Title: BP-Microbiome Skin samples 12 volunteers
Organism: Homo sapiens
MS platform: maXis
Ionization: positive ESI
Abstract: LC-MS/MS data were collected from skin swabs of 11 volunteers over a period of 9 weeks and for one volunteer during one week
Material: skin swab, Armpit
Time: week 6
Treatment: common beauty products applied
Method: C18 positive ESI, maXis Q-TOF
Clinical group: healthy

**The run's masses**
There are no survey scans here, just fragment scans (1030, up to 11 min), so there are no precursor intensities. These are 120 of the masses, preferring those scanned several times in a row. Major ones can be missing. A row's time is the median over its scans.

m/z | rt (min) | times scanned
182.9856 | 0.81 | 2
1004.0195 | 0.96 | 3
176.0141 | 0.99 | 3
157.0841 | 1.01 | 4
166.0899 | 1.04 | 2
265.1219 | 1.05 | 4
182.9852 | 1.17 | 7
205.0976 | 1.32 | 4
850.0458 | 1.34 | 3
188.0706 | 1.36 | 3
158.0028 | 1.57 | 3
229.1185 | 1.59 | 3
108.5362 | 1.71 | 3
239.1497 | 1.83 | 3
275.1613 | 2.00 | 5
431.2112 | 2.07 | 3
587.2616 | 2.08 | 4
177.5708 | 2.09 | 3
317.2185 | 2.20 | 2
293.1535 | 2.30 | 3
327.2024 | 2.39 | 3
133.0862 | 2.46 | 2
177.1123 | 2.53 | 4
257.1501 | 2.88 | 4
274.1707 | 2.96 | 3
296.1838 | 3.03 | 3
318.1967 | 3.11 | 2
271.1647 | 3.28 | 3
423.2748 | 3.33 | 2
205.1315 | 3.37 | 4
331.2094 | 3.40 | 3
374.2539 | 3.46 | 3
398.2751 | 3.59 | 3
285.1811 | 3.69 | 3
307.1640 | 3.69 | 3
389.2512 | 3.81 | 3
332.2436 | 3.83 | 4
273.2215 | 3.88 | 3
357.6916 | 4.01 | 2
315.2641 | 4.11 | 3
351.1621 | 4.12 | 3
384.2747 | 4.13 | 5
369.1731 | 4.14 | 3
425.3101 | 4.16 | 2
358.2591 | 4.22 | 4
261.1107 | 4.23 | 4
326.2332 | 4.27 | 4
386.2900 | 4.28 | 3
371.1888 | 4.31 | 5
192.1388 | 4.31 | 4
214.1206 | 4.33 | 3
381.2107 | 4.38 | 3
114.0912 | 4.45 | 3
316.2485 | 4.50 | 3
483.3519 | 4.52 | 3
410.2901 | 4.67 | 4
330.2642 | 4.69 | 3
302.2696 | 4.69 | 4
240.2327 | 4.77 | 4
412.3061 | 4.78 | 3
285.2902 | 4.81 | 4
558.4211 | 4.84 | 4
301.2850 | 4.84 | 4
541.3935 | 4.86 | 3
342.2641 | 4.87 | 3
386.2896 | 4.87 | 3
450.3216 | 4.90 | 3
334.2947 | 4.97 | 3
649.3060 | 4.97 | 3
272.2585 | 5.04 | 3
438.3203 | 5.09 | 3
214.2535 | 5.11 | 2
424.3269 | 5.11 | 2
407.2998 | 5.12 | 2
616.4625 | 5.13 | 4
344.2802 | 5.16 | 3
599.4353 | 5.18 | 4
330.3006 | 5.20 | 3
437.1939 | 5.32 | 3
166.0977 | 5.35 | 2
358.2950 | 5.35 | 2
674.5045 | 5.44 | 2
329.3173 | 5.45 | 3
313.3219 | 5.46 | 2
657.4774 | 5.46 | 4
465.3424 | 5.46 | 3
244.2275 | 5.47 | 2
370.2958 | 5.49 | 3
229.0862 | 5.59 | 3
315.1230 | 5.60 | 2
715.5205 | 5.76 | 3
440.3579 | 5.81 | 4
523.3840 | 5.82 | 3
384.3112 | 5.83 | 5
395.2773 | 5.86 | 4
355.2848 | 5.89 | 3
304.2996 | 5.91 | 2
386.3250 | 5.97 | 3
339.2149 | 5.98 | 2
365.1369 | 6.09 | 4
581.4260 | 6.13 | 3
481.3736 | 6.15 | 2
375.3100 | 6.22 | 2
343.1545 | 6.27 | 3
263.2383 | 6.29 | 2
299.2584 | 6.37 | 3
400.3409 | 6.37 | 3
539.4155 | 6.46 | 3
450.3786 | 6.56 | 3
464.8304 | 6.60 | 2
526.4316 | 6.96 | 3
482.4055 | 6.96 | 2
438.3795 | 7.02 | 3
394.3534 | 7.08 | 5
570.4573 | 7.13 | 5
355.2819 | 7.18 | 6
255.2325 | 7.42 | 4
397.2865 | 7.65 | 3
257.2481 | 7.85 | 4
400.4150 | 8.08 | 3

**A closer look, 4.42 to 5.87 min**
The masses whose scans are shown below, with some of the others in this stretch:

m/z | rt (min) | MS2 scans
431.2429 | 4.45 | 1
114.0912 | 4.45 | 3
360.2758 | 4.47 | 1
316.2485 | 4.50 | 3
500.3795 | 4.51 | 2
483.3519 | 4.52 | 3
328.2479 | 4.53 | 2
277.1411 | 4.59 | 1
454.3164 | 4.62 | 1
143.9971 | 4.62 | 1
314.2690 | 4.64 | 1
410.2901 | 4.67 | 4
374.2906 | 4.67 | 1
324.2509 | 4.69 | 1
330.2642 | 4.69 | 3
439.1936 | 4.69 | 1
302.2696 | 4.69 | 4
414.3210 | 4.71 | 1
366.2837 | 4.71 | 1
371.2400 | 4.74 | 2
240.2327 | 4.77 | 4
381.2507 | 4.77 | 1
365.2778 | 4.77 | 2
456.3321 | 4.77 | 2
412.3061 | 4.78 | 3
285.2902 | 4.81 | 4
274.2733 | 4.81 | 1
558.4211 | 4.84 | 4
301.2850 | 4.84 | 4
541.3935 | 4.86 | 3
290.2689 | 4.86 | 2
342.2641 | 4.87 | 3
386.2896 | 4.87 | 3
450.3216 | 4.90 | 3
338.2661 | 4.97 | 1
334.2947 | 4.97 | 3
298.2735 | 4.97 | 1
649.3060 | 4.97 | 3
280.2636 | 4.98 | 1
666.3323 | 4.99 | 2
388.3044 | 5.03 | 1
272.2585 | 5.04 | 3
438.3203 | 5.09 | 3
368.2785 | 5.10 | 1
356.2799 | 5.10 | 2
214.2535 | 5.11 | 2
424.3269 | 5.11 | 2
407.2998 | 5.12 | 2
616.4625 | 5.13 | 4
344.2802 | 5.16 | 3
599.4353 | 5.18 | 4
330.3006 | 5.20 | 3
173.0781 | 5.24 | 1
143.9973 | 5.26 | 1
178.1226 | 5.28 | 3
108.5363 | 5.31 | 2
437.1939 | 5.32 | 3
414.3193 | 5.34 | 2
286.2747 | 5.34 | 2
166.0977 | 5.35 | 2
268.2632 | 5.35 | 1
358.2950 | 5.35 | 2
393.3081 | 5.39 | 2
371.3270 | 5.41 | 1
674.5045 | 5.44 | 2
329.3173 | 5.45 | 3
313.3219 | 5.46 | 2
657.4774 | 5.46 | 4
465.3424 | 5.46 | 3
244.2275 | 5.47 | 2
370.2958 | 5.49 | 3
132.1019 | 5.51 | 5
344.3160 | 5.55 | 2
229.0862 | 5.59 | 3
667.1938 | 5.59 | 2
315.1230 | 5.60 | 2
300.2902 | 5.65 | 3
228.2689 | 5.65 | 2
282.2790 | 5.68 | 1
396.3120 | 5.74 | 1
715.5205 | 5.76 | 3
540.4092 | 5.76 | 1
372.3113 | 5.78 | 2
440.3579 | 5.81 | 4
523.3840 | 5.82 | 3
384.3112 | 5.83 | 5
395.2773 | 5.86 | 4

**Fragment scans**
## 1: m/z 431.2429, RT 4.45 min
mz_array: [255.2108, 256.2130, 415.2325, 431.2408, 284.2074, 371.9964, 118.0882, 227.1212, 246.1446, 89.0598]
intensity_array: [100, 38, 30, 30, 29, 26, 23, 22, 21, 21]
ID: Tentative composition C25H35O6+. Much of the strong signal is not assigned to this ion.

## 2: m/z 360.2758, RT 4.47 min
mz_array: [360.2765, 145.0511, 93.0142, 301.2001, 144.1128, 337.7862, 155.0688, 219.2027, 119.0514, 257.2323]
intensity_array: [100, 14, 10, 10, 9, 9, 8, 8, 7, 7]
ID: Tentative composition C19H38NO5+. A better scan would help confirm this.

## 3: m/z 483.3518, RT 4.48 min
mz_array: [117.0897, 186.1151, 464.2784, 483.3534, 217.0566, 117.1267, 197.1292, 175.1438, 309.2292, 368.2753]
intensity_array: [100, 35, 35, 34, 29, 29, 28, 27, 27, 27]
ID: Tentative composition C24H51O9+. A better scan would help confirm this. Much of the strong signal is not assigned to this ion.

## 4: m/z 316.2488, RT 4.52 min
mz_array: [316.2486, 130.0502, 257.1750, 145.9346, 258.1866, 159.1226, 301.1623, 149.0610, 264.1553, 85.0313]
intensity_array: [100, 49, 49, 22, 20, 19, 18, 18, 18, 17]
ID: Tentative composition C17H34NO4+.

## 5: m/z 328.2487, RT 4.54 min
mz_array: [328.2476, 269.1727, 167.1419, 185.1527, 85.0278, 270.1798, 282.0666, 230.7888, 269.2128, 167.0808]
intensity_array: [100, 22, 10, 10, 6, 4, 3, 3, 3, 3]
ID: Tentative composition C18H34NO4+. Likely class: Fatty Acyls.
Peaks:
  328.2476 C18H34NO4+ (precursor)
  269.2128 C16H29O3+ (C2H5NO lost)
  269.1727 C15H25O4+ (C3H9N lost)
  185.1527 C11H21O2+
  167.1419 C11H19O+
  85.0278 C4H5O2+

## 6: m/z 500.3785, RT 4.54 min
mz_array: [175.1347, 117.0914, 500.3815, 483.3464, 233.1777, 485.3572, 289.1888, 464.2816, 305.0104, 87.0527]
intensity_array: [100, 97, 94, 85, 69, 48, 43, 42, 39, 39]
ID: Tentative composition C24H54NO9+. This ion alone may not settle the call. Much of the strong signal is not assigned to this ion.

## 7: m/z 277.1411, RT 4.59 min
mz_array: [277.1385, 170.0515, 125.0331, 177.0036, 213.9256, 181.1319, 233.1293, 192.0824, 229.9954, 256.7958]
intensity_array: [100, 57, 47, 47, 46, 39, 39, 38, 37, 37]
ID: Tentative composition C14H22NaO4+. This ion alone may not settle the call. Much of the strong signal is not assigned to this ion.

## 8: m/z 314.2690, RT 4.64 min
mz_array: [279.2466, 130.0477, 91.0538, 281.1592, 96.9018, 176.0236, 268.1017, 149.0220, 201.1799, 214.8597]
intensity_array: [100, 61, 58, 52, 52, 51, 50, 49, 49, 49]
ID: Tentative composition C18H36NO3+. Much of the strong signal is not assigned to this ion.

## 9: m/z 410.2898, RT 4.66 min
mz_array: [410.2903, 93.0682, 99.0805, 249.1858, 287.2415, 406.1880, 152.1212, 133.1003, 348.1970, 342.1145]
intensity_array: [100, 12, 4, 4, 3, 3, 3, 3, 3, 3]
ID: Tentative composition C23H40NO5+.

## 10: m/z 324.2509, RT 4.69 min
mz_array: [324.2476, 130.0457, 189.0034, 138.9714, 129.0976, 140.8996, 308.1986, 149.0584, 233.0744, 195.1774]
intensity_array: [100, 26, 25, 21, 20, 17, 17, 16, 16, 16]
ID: Tentative composition C17H35NNaO3+. This ion alone may not settle the call.

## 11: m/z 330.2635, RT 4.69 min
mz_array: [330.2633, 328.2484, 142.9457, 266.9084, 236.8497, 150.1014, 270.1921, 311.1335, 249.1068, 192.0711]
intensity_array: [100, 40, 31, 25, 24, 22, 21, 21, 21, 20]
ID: Tentative composition C18H36NO4+. A better scan would help confirm this. Much of the strong signal is not assigned to this ion.

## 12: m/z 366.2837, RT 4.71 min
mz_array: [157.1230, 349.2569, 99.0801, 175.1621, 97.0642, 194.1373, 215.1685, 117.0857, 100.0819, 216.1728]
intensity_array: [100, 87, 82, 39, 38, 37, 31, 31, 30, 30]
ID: Precursor loses NH3 to 349.2569. Tentative formulas, best first: C18H40NO6+ 0.56. The first would be C18H36O6 as [M+NH4]+. If C18H40NO6+: fragments: 349.2569 C18H37O6+, 194.1373 C8H20NO4+, 157.1230 C9H17O2+, 99.0801 C6H11O+, 97.0642 C6H9O+. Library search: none.

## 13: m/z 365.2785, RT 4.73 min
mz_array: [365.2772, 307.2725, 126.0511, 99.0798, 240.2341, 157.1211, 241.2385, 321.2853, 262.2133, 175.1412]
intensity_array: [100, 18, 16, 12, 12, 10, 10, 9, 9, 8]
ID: [M+Na]+ of C19H38N2O3: Lauramidopropyl betaine, CCCCCCCCCCCC(=O)NCCC[N+](C)(C)CC(=O)[O-], or an isomer much like it. A better scan would help confirm this.
Peaks:
  365.2772 C19H38N2NaO3+ (precursor)
  321.2853 C18H38N2NaO+ (CO2 lost)
  262.2133 C15H29NNaO+
  240.2341 C15H30NO+
  157.1211 C9H17O2+
  126.0511 C4H9NNaO2+
  99.0798 C6H11O+

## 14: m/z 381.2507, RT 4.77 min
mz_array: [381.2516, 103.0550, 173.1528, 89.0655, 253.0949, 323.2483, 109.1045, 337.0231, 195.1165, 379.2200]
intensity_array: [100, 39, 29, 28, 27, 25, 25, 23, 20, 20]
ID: Comes out with scan 13, and the two masses fit one molecule, C19H38N2O3, as [M+Na]+ there and [M+K]+ here. So this ion is probably C19H38KN2O3+.

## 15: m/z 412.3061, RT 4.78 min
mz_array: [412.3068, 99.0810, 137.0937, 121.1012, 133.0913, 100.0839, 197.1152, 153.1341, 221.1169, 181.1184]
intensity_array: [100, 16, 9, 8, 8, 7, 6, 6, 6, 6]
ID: Tentative composition C23H42NO5+.

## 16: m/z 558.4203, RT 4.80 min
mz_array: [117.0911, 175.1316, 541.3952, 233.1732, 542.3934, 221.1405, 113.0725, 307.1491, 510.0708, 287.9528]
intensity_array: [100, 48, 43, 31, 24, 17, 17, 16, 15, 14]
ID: Precursor loses NH3 to 541.3952. No confident formula. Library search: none.

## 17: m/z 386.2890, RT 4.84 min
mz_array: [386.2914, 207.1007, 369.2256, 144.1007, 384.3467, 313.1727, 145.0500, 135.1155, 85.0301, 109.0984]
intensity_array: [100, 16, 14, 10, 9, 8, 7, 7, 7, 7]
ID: Tentative composition C21H40NO5+. A better scan would help confirm this.

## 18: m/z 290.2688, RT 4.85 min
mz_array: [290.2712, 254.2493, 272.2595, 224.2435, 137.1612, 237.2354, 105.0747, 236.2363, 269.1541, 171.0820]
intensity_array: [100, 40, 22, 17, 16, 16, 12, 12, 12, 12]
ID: Tentative composition C16H36NO3+.

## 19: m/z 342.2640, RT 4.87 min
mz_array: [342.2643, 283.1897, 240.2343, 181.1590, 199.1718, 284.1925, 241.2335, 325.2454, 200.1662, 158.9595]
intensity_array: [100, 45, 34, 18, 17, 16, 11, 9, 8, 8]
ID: Tentative composition C19H36NO4+.

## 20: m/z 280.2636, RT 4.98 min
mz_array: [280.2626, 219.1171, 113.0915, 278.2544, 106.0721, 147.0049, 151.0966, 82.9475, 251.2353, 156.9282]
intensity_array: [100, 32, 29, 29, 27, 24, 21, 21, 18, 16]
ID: Tentative composition C18H34NO+. A better scan would help confirm this.

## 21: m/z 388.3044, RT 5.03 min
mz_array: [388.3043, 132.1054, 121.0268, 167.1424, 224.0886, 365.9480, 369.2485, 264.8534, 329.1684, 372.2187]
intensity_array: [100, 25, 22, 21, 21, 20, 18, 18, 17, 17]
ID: Tentative composition C21H42NO5+. A better scan would help confirm this. Much of the strong signal is not assigned to this ion.

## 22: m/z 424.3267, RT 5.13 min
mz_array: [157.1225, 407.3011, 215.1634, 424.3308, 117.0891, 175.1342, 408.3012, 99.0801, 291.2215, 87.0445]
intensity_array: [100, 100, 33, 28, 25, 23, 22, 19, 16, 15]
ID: Tentative composition C21H46NO7+.
Peaks:
  424.3308 C21H46NO7+ (precursor)
  407.3011 C21H43O7+ (NH3 lost)
  215.1634 C12H23O3+
  175.1342 C9H19O3+
  157.1225 C9H17O2+
  99.0801 C6H11O+
  87.0445 C4H7O2+

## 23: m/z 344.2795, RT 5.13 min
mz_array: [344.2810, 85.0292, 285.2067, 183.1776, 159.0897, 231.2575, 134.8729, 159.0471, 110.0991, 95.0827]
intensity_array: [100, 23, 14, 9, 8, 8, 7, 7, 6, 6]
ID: Tentative composition C19H38NO4+.

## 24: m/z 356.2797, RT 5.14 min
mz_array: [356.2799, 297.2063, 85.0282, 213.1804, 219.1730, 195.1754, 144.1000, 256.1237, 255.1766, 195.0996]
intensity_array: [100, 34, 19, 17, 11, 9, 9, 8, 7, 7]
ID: Lipid: CAR 13:1 (C20H37NO4, [M+H]+).
Peaks:
  356.2799 C20H38NO4+ (precursor)
  297.2063 C17H29O4+ (C3H9N lost)
  195.1754 C13H23O+
  195.0996 C11H15O3+
  85.0282 C4H5O2+

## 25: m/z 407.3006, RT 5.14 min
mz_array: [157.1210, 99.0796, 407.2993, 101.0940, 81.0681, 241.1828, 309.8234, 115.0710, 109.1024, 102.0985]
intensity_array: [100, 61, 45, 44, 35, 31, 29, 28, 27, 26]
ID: Tentative composition C21H43O7+. Much of the strong signal is not assigned to this ion.

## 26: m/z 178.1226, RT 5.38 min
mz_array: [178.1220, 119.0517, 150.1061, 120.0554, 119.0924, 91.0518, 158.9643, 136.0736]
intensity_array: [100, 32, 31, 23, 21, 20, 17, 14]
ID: Tentative composition C11H16NO+.

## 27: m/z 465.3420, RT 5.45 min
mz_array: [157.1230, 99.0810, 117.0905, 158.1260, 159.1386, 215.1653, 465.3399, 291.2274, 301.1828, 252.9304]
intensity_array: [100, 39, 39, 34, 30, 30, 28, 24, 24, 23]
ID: Tentative composition C24H49O8+. Much of the strong signal is not assigned to this ion.

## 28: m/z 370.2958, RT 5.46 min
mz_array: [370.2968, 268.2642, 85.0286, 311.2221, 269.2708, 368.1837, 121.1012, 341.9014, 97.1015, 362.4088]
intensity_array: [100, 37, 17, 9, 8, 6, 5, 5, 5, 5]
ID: Lipid: CAR 14:1 (C21H39NO4, [M+H]+). The chain is known only by its carbons and double bonds.
Peaks:
  370.2968 C21H40NO4+ (precursor)
  311.2221 C18H31O4+ (C3H9N lost)
  268.2642 C17H34NO+
  121.1012 C9H13+
  97.1015 C7H13+
  85.0286 C4H5O2+

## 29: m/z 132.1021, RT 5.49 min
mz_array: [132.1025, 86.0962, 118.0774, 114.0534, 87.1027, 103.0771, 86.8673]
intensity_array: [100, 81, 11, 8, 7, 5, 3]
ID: Ion C6H14NO2+, likely [M+H]+ of C6H13NO2; structure open. Likely class: Carboxylic acids and derivatives.
Peaks:
  132.1025 C6H14NO2+ (precursor)
  86.0962 C5H12N+ (CH2O2 lost)
Structure candidates for C6H13NO2 [M+H]+, most likely first:
  33% Leucine, CC(C)CC(N)C(=O)O
  4% Isoleucine, CCC(C)C(N)C(=O)O
  63% not listed

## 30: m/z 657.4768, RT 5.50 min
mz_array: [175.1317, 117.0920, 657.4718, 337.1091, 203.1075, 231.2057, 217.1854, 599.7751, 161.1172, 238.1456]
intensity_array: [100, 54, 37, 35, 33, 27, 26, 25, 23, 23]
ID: Tentative composition C33H69O12+. The call may need more than this one scan.

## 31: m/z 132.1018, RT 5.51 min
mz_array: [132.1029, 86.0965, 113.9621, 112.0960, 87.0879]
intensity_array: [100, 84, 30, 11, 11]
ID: Ion C6H14NO2+, likely [M+H]+ of C6H13NO2; structure open. Likely class: Carboxylic acids and derivatives.
Peaks:
  132.1029 C6H14NO2+ (precursor)
  86.0965 C5H12N+ (CH2O2 lost)

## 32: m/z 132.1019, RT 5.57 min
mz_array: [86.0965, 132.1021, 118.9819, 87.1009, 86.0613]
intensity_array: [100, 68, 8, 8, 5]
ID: Ion C6H14NO2+, likely [M+H]+ of C6H13NO2; structure open. Likely class: Carboxylic acids and derivatives.
Peaks:
  132.1021 C6H14NO2+ (precursor)
  86.0965 C5H12N+ (CH2O2 lost)
  86.0613 C4H8NO+ (C2H6O lost)
Structure candidates for C6H13NO2 [M+H]+, most likely first:
  5% 2-(propylamino)propanoic acid, CCCNC(C)C(=O)O
  5% Leucine, CC(C)CC(N)C(=O)O
  90% not listed

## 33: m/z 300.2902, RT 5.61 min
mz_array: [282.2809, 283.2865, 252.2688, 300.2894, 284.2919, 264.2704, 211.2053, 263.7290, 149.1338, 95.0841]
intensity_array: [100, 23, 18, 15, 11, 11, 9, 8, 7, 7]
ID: Ion C18H38NO2+, likely [M+H]+ of C18H37NO2; structure open.
Peaks:
  300.2894 C18H38NO2+ (precursor)
  282.2809 C18H36NO+ (H2O lost)
  264.2704 C18H34N+ (2 H2O lost)
  252.2688 C17H34N+ (CH4O2 lost)
  211.2053 C14H27O+ (C4H11NO lost)
  149.1338 C11H17+
  95.0841 C7H11+

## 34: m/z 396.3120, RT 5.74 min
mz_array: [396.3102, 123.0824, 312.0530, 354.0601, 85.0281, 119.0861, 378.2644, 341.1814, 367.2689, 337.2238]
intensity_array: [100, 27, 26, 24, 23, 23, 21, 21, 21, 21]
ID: Tentative composition C23H42NO4+. A better scan would help confirm this.

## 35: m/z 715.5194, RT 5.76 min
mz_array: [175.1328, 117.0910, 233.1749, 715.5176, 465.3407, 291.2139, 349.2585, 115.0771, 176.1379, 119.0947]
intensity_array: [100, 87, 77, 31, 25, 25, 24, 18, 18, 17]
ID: Likely PPG (12), CC(O)COC(C)COC(C)COC(C)COC(C)COC(C)COC(C)COC(C)COC(C)COC(C)COC(C)COC(C)CO (C36H74O13, [M+H]+). Likely class: Organooxygen compounds.
Peaks:
  715.5176 C36H75O13+ (precursor)
  465.3407 C24H49O8+
  349.2585 C18H37O6+
  291.2139 C15H31O5+
  233.1749 C12H25O4+
  175.1328 C9H19O3+
  117.0910 C6H13O2+
Structure candidates for C36H74O13 [M+H]+, most likely first:
  83% PPG (12), CC(O)COC(C)COC(C)COC(C)COC(C)COC(C)COC(C)COC(C)COC(C)COC(C)COC(C)COC(C)CO
  17% not listed

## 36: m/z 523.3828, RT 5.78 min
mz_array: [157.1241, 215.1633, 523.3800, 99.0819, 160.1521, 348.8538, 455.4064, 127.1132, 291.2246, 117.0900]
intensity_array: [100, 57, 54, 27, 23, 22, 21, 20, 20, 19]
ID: Composition C27H55O9+; not identified further. A better scan would help confirm this. Much of the strong signal is not assigned to this ion.

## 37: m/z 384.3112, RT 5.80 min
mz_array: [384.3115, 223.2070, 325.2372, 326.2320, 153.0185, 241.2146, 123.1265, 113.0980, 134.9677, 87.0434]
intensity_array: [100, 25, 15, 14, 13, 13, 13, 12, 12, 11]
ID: Tentative composition C22H42NO4+.

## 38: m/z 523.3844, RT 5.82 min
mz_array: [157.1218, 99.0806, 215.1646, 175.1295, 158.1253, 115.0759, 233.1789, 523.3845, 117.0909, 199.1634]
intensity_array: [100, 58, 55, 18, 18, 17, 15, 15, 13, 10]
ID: Ion C27H55O9+, likely [M+H]+ of C27H54O9; structure open. Likely class: Organooxygen compounds.
Peaks:
  523.3845 C27H55O9+ (precursor)
  215.1646 C12H23O3+
  157.1218 C9H17O2+
  117.0909 C6H13O2+
  115.0759 C6H11O2+
  99.0806 C6H11O+
Structure candidates for C27H54O9 [M+H]+, most likely first:
  14% C=CCOCC(C)OCC(C)OCC(C)OCC(C)OCC(C)OCC(C)OCC(C)OCC(C)O (in silico)
  4% C=CCOC(C)COC(C)COC(C)COC(C)COC(C)COC(C)COC(C)COC(C)CO (in silico)
  82% not listed

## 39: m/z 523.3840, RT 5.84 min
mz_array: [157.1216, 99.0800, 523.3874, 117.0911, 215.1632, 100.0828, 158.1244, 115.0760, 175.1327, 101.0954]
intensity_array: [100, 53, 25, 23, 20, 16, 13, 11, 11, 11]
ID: Ion C27H55O9+, likely [M+H]+ of C27H54O9; structure open. Likely class: Organooxygen compounds.
Peaks:
  523.3874 C27H55O9+ (precursor)
  215.1632 C12H23O3+
  175.1327 C9H19O3+
  157.1216 C9H17O2+
  117.0911 C6H13O2+
  115.0760 C6H11O2+
  101.0954 C6H13O+
  99.0800 C6H11O+
Structure candidates for C27H54O9 [M+H]+, most likely first:
  14% C=CCOCC(C)OCC(C)OCC(C)OCC(C)OCC(C)OCC(C)OCC(C)OCC(C)O (in silico)
  4% C=CCOC(C)COC(C)COC(C)COC(C)COC(C)COC(C)COC(C)COC(C)CO (in silico)
  82% not listed

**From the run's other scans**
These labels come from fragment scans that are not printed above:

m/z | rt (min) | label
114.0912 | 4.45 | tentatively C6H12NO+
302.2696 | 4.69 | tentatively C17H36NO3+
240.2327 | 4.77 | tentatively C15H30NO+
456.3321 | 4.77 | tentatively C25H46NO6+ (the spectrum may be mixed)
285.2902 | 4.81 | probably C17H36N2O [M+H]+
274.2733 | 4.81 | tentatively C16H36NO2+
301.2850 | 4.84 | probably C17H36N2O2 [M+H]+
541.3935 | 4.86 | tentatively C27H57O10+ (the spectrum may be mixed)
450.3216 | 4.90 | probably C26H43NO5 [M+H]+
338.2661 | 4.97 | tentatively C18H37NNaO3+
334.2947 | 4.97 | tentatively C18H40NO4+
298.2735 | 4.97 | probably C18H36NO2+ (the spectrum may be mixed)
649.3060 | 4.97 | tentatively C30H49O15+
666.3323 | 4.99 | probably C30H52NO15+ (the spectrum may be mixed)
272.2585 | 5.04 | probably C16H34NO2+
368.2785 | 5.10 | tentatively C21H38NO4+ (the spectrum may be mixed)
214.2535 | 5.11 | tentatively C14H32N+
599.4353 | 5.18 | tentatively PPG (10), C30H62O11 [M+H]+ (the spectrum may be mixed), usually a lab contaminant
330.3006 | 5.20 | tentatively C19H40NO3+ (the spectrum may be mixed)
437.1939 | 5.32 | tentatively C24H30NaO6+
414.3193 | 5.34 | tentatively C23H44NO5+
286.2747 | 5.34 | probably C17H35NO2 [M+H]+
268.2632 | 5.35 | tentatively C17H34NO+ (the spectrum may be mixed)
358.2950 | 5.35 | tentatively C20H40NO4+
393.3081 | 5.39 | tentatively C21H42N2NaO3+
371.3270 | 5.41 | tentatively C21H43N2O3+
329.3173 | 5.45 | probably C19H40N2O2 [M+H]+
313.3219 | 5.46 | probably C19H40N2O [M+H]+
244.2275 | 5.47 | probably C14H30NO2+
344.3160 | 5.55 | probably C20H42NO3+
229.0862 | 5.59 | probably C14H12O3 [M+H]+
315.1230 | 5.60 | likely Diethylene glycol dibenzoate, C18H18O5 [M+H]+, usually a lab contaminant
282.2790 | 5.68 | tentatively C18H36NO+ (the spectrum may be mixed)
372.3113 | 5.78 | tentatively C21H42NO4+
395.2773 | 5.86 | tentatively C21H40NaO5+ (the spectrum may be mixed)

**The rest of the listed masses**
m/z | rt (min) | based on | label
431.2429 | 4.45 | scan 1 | tentatively C25H35O6+ (the spectrum may be mixed)
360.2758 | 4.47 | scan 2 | tentatively C19H38NO5+
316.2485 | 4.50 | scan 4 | tentatively C17H34NO4+
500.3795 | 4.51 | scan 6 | tentatively C24H54NO9+ (the spectrum may be mixed)
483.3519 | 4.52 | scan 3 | tentatively C24H51O9+ (the spectrum may be mixed)
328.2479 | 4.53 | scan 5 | tentatively C18H34NO4+
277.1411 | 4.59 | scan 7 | tentatively C14H22NaO4+ (the spectrum may be mixed)
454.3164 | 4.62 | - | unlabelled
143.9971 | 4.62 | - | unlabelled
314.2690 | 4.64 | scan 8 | tentatively C18H36NO3+ (the spectrum may be mixed)
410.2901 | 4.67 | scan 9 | tentatively C23H40NO5+
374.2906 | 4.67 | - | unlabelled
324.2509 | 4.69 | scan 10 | tentatively C17H35NNaO3+
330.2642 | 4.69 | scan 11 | tentatively C18H36NO4+ (the spectrum may be mixed)
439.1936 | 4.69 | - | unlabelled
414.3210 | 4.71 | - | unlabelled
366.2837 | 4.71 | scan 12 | unlabelled
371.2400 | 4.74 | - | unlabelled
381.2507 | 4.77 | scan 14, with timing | probably [M+K]+ of the molecule that gives 365.2778 (likely Lauramidopropyl betaine or an isomer), usually a lab contaminant
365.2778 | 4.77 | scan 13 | likely Lauramidopropyl betaine or an isomer, C19H38N2O3 [M+Na]+, usually a lab contaminant
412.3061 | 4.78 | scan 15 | tentatively C23H42NO5+
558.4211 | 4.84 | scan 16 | unlabelled
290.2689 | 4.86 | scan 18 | tentatively C16H36NO3+
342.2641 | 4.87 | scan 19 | tentatively C19H36NO4+
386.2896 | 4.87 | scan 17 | tentatively C21H40NO5+
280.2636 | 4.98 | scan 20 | tentatively C18H34NO+
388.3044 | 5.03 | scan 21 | tentatively C21H42NO5+ (the spectrum may be mixed)
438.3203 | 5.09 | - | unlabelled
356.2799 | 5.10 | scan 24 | CAR 13:1, C20H37NO4 [M+H]+
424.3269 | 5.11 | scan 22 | tentatively C21H46NO7+
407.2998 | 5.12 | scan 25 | tentatively C21H43O7+ (the spectrum may be mixed)
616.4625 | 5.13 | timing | probably [M+NH4]+ of the molecule that gives 599.4353 (tentatively PPG (10)), usually a lab contaminant
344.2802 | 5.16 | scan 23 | tentatively C19H38NO4+
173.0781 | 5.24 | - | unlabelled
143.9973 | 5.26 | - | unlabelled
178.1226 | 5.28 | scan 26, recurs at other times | tentatively C11H16NO+ (perhaps background, or a peak's tail)
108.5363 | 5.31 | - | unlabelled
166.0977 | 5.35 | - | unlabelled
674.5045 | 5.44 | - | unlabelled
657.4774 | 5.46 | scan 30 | tentatively C33H69O12+
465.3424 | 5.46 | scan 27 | tentatively C24H49O8+ (the spectrum may be mixed)
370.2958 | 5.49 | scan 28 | CAR 14:1, C21H39NO4 [M+H]+
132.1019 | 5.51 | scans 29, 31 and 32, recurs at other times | probably C6H13NO2 [M+H]+ (perhaps background, or a peak's tail)
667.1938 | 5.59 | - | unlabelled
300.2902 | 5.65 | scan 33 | probably C18H37NO2 [M+H]+
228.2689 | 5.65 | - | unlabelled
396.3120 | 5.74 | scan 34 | tentatively C23H42NO4+
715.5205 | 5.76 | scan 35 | likely PPG (12), C36H74O13 [M+H]+, usually a lab contaminant
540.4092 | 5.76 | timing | probably [M+NH4]+ of the molecule that gives 523.3840 (C27H54O9)
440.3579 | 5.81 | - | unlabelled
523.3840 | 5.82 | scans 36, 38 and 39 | probably C27H54O9 [M+H]+
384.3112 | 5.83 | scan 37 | tentatively C22H42NO4+

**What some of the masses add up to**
- At 4.77 min, 2 masses probably come from one molecule, likely Lauramidopropyl betaine or an isomer (C19H38N2O3), usually a lab contaminant: 365.2778 [M+Na]+ and 381.2507 [M+K]+.
- At 5.18 min, 2 masses probably come from one molecule, tentatively PPG (10) (C30H62O11), usually a lab contaminant: 599.4353 [M+H]+ and 616.4625 [M+NH4]+.
- At 5.82 min, 2 masses probably come from one molecule, C27H54O9: 523.3840 [M+H]+ and 540.4092 [M+NH4]+.